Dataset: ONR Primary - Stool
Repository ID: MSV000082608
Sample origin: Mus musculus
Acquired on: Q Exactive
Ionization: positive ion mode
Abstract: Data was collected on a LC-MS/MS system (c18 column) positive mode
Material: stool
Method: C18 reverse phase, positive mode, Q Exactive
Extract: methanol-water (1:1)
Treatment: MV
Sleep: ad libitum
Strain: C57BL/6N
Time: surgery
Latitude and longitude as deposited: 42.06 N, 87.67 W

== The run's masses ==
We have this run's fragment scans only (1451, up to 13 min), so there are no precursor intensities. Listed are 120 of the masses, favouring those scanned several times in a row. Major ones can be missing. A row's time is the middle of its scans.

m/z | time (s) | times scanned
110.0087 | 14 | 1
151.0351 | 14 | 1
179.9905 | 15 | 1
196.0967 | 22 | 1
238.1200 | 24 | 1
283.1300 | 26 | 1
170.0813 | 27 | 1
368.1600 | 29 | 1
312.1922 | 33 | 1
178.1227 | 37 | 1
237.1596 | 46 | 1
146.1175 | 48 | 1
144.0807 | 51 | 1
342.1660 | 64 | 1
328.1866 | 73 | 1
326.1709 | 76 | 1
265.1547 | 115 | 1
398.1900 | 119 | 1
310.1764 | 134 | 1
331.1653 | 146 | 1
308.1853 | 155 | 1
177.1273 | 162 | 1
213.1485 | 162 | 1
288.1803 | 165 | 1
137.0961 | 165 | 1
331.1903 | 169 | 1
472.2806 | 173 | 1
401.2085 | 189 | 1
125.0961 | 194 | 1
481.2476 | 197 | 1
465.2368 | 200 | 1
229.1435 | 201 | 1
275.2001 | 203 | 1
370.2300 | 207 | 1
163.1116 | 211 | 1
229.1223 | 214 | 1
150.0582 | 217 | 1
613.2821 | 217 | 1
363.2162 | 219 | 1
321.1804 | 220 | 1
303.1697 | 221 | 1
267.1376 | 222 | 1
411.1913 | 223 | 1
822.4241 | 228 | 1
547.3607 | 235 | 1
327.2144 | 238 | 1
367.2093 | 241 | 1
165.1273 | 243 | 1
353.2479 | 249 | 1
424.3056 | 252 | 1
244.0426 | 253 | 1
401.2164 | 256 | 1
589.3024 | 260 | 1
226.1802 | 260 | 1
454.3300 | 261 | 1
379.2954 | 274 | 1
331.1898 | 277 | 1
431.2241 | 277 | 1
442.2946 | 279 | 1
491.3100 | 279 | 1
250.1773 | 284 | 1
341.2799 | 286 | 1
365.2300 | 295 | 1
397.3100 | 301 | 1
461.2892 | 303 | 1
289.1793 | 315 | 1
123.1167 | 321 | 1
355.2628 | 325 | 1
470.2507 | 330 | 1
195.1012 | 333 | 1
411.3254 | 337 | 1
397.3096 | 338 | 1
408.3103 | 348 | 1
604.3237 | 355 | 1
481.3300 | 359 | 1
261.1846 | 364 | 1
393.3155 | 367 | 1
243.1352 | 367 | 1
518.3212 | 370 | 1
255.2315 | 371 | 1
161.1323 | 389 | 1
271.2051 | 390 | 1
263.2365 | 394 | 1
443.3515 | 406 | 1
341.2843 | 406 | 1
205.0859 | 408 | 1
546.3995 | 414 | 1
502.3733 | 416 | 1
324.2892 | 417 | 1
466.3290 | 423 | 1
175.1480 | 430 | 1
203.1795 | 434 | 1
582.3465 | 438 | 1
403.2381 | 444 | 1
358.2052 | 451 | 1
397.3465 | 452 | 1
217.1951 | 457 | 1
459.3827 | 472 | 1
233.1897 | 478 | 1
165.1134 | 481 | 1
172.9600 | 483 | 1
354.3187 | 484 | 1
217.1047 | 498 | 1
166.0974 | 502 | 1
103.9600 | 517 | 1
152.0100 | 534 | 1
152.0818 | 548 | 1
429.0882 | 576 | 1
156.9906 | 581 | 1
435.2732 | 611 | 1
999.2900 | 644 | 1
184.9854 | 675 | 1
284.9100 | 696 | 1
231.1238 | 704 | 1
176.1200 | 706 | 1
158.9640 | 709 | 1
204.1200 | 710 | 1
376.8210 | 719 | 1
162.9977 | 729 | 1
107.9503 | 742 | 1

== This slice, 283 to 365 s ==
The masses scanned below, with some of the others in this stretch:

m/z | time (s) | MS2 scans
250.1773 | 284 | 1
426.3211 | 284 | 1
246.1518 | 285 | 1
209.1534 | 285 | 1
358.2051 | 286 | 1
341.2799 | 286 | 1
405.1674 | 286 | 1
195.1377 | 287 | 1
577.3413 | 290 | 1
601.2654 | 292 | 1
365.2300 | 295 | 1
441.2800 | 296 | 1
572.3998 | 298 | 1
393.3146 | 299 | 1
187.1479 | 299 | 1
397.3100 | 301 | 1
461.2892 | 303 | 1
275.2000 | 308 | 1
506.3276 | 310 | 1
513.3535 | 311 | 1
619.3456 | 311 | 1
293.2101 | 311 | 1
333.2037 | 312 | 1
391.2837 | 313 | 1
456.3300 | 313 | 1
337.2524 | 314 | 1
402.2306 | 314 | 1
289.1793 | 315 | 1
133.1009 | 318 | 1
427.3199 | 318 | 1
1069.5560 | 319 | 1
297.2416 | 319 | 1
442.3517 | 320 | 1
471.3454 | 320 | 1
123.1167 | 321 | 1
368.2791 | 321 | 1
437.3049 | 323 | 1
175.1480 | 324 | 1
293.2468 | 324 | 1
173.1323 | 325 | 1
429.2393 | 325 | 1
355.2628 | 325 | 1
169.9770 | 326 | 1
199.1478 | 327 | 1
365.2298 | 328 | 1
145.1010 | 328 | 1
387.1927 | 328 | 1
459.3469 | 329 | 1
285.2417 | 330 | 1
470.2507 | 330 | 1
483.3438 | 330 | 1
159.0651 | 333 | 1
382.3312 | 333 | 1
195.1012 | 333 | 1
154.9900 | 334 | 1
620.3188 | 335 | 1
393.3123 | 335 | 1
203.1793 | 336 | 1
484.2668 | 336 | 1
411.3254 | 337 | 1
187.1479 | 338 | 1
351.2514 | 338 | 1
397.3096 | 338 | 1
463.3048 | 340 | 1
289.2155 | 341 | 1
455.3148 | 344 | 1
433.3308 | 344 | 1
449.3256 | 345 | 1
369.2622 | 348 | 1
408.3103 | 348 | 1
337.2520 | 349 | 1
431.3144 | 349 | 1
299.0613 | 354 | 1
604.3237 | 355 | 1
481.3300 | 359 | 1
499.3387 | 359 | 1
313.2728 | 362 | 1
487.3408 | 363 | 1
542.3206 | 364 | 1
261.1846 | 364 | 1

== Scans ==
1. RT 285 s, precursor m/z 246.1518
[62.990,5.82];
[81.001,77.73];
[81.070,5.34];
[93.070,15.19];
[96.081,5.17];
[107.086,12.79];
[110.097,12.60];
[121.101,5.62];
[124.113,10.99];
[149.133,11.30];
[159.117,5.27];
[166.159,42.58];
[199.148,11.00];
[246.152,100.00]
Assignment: Likely formula C12H23NO2S ([M+H]+, ion C12H24NO2S+). Estimated probability 0.96. Class: Sulfonyls.
Possible structures for C12H23NO2S [M+H]+ (probability): CS(=O)(=O)CCCCCCCCCCC#N (in silico) (19%); none of these (81%)

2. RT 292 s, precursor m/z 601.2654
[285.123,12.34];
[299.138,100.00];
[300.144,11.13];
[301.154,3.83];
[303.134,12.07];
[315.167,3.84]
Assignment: Ion formula C33H37N4O7+; adduct and structure open. Estimated probability 0.95. Class: Tetrapyrroles and derivatives.

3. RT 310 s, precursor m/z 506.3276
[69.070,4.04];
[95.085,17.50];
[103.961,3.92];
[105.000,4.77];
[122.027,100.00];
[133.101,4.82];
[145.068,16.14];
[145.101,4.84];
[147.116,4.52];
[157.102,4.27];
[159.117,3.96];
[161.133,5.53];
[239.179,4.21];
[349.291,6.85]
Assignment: Best ion formula, uncertain: C29H48NO4S+. Estimated probability 0.53.

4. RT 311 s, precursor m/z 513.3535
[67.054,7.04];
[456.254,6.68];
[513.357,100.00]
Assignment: Best ion formula, uncertain: C30H50NaO5+. A better scan would help confirm this. Estimated probability 0.68.

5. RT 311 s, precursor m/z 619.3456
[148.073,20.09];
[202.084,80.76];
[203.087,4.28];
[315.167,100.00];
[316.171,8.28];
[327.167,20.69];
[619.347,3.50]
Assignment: [M+Na]+ of C33H48N4O6, probably Stercobilinogen, CCC1C(=O)NC(Cc2[nH]c(Cc3[nH]c(CC4NC(=O)C(C)C4CC)c(C)c3CCC(=O)O)c(CCC(=O)O)c2C)C1C. Estimated probability 0.77.
Possible structures for C33H48N4O6 [M+Na]+ (probability): Stercobilinogen, CCC1C(=O)NC(Cc2[nH]c(Cc3[nH]c(CC4NC(=O)C(C)C4CC)c(C)c3CCC(=O)O)c(CCC(=O)O)c2C)C1C (77%); none of these (23%)

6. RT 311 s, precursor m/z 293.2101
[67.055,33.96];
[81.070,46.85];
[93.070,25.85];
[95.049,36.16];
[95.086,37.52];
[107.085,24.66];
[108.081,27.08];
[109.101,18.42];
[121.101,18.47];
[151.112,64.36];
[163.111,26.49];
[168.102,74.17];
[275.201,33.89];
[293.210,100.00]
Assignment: Losses from the precursor: H2O to 275.201. Ion formula C18H29O3+; adduct and structure open. Estimated probability 1.00. Class: Fatty Acyls.

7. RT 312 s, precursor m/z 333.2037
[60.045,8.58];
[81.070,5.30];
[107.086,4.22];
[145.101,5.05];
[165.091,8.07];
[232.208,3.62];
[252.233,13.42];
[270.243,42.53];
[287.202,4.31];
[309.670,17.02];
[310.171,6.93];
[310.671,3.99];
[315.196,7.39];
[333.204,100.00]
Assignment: Best ion formula, uncertain: C18H30NaO4+. A better scan would help confirm this.

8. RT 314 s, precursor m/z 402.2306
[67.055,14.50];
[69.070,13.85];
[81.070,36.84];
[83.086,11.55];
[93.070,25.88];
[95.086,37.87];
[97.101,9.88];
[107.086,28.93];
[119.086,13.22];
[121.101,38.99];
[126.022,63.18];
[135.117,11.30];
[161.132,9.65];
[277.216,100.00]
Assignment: A weak lead: FA 18:3;O amide of taurine, C20H35NO5S, [M+H]+. Estimated probability 0.60.

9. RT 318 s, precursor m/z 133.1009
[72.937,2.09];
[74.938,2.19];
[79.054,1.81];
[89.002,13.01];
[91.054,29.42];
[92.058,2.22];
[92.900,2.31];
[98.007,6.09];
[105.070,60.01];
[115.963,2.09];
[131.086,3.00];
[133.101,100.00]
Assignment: Losses from the precursor: C2H4 to 105.070, C3H6 to 91.054. Likely formula C10H14O ([M+H-H2O]+, ion C10H13+). A better scan would help confirm this. Estimated probability 0.89.
Possible structures for C10H14O [M+H-H2O]+ (probability): 4-tert-Butylphenol, CC(C)(C)c1ccc(O)cc1 (12%); p-Cymen-8-ol, Cc1ccc(C(C)(C)O)cc1 (4%); Cuminyl alcohol, CC(C)c1ccc(CO)cc1 (3%); none of these (81%)

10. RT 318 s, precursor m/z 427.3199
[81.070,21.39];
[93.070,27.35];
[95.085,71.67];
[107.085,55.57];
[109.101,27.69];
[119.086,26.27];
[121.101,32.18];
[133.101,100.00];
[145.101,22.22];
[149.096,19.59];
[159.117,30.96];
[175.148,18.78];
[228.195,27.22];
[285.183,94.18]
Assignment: Best ion formula, uncertain: C28H43O3+. Estimated probability 0.83.
Possible structures for C28H42O3 [M+H]+ (probability): 5,8-Epidioxyergosta-6,9(11),22-trien-3-ol, CC(C)C(C)C=CC(C)C1CCC2C34C=CC5(CC(O)CCC5(C)C3=CCC12C)OO4 (34%); CC12CCC(C=O)CC1C1=CC(=O)C3C(C)(CCC4C(C)(C)C(O)CCC43C)C1CC2 (4%); CC1=C2CCC3C(C)(CCC4(C)C5CC(C)C(=O)CC5(C)CCC34C)C2CC(O)C1=O (4%); none of these (58%)

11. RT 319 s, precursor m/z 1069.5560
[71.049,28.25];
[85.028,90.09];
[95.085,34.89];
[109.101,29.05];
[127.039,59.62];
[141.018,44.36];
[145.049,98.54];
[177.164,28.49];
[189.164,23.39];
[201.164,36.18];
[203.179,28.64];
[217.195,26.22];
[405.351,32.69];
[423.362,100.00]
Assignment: [M+H]+ of C54H84O21: Soyasaponin bg, CC1=C(O)C(=O)CC(OC2CC(C)(C)CC3C4=CCC5C6(C)CCC(OC7OC(C(=O)O)C(O)C(O)C7OC7OC(CO)C(O)C(O)C7OC7OC(C)C(O)C(O)C7O)C(C)(CO)C6CCC5(C)C4(C)CCC23C)O1, or an isomer much like it. Estimated probability 0.90.
Possible structures (probability): Soyasaponin bg, CC1=C(O)C(=O)CC(OC2CC(C)(C)CC3C4=CCC5C6(C)CCC(OC7OC(C(=O)O)C(O)C(O)C7OC7OC(CO)C(O)C(O)C7OC7OC(C)C(O)C(O)C7O)C(C)(CO)C6CCC5(C)C4(C)CCC23C)O1 as [M+H]+ (21%); Primulic acid, CC1OC(OC2C(OC3CCC4(C)C(CCC5(C)C4CC=C4C6CC(C)(C)CCC6(CO)C(O)CC45C)C3(C)C)OC(C(=O)O)C(OC3OC(COC4OC(CO)C(O)C(O)C4O)C(O)C(O)C3O)C2O)C(O)C(O)C1O as [M+H-2H2O]+ (3%); none of these (76%)

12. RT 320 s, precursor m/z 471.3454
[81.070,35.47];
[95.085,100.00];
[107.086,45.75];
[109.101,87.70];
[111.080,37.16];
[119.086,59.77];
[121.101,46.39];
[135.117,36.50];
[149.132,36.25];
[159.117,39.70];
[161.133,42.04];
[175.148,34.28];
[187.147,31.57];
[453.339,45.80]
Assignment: Ion formula C30H47O4+; adduct and structure open. Estimated probability 1.00. Class: Prenol lipids.

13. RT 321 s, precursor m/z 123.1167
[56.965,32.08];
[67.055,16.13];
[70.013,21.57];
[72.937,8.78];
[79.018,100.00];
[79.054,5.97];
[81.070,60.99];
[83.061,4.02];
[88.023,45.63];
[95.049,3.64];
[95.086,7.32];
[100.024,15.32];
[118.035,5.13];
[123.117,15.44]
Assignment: Losses from the precursor: C3H6 to 81.070, C4H8 to 67.055. Best ion formula, uncertain: C9H15+. Some main peaks are unassigned, so the spectrum may be mixed.

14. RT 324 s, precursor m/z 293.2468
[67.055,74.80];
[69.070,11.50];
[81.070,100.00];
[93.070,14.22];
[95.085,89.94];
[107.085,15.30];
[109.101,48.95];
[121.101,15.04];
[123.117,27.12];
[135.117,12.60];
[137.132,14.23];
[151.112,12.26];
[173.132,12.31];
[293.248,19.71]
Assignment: A weak lead: FA 18:3 methyl ester, C19H32O2, [M+H]+. Estimated probability 0.84.

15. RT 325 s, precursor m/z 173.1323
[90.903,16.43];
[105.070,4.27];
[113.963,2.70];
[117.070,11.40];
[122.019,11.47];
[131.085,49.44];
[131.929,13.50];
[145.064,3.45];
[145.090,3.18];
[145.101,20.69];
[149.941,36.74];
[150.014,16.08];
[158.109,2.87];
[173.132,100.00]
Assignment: Losses from the precursor: C2H4 to 145.101, C3H6 to 131.085, C4H8 to 117.070. Ion formula C13H17+; adduct and structure open.

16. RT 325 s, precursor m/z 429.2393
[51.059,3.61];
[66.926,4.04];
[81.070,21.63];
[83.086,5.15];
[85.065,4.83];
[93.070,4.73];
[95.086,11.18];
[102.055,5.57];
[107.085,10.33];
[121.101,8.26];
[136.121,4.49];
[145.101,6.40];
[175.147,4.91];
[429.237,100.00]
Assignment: Small ions: 145.101 C11H13+, 121.101 C9H13+, 107.085 C8H11+, 95.086 C7H11+, 81.070 C6H9+. Tentative formulas, best first: C24H33N2O5+, score 0.16. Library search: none.

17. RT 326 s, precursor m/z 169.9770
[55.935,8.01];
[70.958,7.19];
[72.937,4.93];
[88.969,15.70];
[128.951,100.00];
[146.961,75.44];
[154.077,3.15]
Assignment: Likely inorganic or metal-containing ion. Estimated probability 0.80.

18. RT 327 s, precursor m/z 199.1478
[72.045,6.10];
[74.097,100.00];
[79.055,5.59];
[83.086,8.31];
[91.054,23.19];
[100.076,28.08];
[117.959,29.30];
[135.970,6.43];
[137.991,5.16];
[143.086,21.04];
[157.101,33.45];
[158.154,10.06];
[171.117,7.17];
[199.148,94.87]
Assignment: Losses from the precursor: C3H6 to 157.101, C4H8 to 143.086. Best ion formula, uncertain: C15H19+. Possibly formed in the source.

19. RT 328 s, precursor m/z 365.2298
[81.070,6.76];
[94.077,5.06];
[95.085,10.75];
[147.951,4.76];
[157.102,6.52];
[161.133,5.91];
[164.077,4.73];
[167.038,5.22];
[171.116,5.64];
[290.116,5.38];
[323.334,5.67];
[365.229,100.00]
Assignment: Best ion formula, uncertain: C19H34NaO5+. A better scan would help confirm this. Estimated probability 0.84.

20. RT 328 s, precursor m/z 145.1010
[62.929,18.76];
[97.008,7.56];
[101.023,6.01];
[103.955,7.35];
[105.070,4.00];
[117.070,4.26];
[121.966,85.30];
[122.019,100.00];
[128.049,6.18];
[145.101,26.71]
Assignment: Ion formula C11H13+; adduct and structure open. Possibly formed in the source. Some main peaks are unassigned, so the spectrum may be mixed.

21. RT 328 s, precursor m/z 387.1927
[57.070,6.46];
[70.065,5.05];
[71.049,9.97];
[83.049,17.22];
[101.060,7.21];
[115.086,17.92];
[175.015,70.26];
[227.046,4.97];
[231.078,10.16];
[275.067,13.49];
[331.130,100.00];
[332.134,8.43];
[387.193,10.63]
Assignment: Losses from the precursor: C4H8 to 331.130. Best ion formula, uncertain: C21H27N2O5+. Estimated probability 0.75.

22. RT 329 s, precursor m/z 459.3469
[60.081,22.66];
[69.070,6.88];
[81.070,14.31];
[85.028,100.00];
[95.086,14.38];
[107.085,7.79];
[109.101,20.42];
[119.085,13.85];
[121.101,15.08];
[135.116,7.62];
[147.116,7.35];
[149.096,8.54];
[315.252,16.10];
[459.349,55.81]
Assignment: Best ion formula, uncertain: C29H47O4+. Estimated probability 0.78.

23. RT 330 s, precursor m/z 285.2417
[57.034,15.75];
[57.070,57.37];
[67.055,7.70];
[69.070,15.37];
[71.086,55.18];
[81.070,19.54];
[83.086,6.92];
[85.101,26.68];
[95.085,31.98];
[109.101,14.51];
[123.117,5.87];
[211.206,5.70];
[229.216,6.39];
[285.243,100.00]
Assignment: Ion formula C17H33O3+; adduct and structure open. Estimated probability 1.00. Class: Glycerolipids.

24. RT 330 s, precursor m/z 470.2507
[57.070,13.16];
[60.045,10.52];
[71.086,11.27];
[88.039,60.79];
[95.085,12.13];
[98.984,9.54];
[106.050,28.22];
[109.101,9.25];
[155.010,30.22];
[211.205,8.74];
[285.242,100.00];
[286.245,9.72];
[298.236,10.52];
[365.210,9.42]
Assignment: A weak lead: LPS 14:0, C20H40NO9P, [M+H]+. Estimated probability 0.58.

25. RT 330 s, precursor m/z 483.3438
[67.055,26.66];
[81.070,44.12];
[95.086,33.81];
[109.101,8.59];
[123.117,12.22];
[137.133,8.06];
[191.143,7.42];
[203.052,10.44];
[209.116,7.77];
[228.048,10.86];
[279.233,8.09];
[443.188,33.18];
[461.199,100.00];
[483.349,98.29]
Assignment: Best ion formula, uncertain: C31H47O4+. A better scan would help confirm this.

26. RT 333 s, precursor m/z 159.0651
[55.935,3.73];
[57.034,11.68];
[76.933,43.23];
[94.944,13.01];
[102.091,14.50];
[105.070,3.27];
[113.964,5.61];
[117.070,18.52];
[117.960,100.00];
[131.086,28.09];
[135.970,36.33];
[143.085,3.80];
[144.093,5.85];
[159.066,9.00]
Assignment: Likely inorganic or metal-containing ion. A better scan would help confirm this. Estimated probability 0.78.

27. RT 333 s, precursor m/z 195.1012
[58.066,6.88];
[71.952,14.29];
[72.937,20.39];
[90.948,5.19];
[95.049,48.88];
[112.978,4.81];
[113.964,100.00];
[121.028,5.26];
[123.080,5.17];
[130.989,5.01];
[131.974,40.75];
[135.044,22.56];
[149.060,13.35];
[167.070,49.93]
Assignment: Losses from the precursor: C2H4 to 167.070, C2H6O to 149.060. Likely formula C11H14O3 ([M+H]+, ion C11H15O3+). Some main peaks are unassigned, so the spectrum may be mixed.

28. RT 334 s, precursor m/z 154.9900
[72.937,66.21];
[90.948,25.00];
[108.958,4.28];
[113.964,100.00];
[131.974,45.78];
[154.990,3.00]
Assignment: Likely inorganic or metal-containing ion. Estimated probability 0.80.

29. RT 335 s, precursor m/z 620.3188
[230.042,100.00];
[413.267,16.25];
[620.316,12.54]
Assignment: Best ion formula, uncertain: C29H51NO11P+. Another ion of the same compound would help confirm this. Estimated probability 0.85.

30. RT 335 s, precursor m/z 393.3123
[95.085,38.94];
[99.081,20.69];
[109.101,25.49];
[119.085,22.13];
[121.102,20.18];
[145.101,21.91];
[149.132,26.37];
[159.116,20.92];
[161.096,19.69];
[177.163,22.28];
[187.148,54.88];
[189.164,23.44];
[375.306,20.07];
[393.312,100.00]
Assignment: Small ions: 149.132 C11H17+, 145.101 C11H13+, 119.085 C9H11+, 109.101 C8H13+, 95.085 C7H11+. Tentative formulas, best first: C21H46O4P+, score 0.41; C23H41N2O3+, score 0.25. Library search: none.

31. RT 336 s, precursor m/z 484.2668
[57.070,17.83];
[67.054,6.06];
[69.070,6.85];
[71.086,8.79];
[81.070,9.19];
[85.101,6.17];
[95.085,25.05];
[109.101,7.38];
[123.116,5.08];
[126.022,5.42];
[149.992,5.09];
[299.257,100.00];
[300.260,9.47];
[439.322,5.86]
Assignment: Ion formula C21H43NO9P+; adduct and structure open. Estimated probability 1.00. Class: Glycerophospholipids.

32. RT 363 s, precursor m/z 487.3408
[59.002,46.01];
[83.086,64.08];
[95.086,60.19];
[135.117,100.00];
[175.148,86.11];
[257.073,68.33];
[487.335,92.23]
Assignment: Best ion formula, uncertain: C30H47O5+. Estimated probability 0.78.

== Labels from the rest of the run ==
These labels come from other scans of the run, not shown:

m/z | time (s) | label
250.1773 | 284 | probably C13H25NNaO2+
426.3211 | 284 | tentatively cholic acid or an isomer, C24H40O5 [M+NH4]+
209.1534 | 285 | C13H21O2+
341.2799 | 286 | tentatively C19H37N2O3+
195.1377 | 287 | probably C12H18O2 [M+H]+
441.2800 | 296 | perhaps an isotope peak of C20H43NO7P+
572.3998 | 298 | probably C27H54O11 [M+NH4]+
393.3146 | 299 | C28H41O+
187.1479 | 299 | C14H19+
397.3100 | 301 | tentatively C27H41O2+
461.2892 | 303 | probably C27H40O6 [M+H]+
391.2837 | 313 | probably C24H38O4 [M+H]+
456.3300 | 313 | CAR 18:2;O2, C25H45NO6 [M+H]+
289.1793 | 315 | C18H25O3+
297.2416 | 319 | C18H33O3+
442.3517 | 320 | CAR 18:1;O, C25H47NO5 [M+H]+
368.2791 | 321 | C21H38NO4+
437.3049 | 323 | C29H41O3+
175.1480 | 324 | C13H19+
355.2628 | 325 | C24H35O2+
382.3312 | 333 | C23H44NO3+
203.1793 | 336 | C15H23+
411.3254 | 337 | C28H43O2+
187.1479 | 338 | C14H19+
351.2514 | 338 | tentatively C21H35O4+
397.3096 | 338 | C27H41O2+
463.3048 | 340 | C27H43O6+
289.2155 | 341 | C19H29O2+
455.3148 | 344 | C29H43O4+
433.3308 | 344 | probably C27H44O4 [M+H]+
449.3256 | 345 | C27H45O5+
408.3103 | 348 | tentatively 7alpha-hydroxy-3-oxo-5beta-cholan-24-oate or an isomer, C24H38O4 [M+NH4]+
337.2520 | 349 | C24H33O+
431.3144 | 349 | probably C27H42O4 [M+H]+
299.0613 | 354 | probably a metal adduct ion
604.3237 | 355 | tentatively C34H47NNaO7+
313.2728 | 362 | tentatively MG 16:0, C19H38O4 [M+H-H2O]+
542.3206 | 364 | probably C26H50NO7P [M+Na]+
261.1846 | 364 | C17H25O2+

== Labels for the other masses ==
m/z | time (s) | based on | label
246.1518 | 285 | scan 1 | probably C12H23NO2S [M+H]+
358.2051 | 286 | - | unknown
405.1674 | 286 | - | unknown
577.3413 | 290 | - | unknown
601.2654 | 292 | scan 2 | C33H37N4O7+
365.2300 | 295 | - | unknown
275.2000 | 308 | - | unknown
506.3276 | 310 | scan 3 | tentatively C29H48NO4S+
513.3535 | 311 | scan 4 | tentatively C30H50NaO5+
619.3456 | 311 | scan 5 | likely Stercobilinogen, C33H48N4O6 [M+Na]+
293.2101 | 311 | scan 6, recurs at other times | C18H29O3+ (perhaps background, or a peak's tail)
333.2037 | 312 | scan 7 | tentatively C18H30NaO4+
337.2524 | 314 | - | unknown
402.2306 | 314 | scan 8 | tentatively FA 18:3;O amide of taurine, C20H35NO5S [M+H]+
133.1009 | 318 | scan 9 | probably C10H14O [M+H-H2O]+
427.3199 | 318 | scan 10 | tentatively C28H43O3+
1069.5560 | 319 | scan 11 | Soyasaponin bg or an isomer, C54H84O21 [M+H]+
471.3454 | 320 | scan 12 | C30H47O4+
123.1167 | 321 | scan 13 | tentatively C9H15+ (the spectrum may be mixed)
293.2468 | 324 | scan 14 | tentatively FA 18:3 methyl ester, C19H32O2 [M+H]+
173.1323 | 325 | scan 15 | probably C13H17+
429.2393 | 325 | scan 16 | unknown
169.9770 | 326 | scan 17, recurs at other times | probably an inorganic or metal-containing ion (perhaps background, or a peak's tail)
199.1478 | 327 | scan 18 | tentatively C15H19+
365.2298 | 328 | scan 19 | tentatively C19H34NaO5+
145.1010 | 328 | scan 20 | probably C11H13+ (the spectrum may be mixed)
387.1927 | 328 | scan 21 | tentatively C21H27N2O5+
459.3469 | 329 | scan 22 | tentatively C29H47O4+
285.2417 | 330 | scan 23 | C17H33O3+
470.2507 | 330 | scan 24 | tentatively LPS 14:0, C20H40NO9P [M+H]+
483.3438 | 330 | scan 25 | tentatively C31H47O4+
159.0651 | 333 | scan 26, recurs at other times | probably an inorganic or metal-containing ion (perhaps background, or a peak's tail)
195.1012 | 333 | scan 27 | probably C11H14O3 [M+H]+ (the spectrum may be mixed)
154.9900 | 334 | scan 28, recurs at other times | probably an inorganic or metal-containing ion (perhaps background, or a peak's tail)
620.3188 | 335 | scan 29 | tentatively C29H51NO11P+
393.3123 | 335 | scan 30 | unknown
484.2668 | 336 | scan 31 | C21H43NO9P+
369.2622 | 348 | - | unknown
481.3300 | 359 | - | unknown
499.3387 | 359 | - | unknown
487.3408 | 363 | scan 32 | tentatively C30H47O5+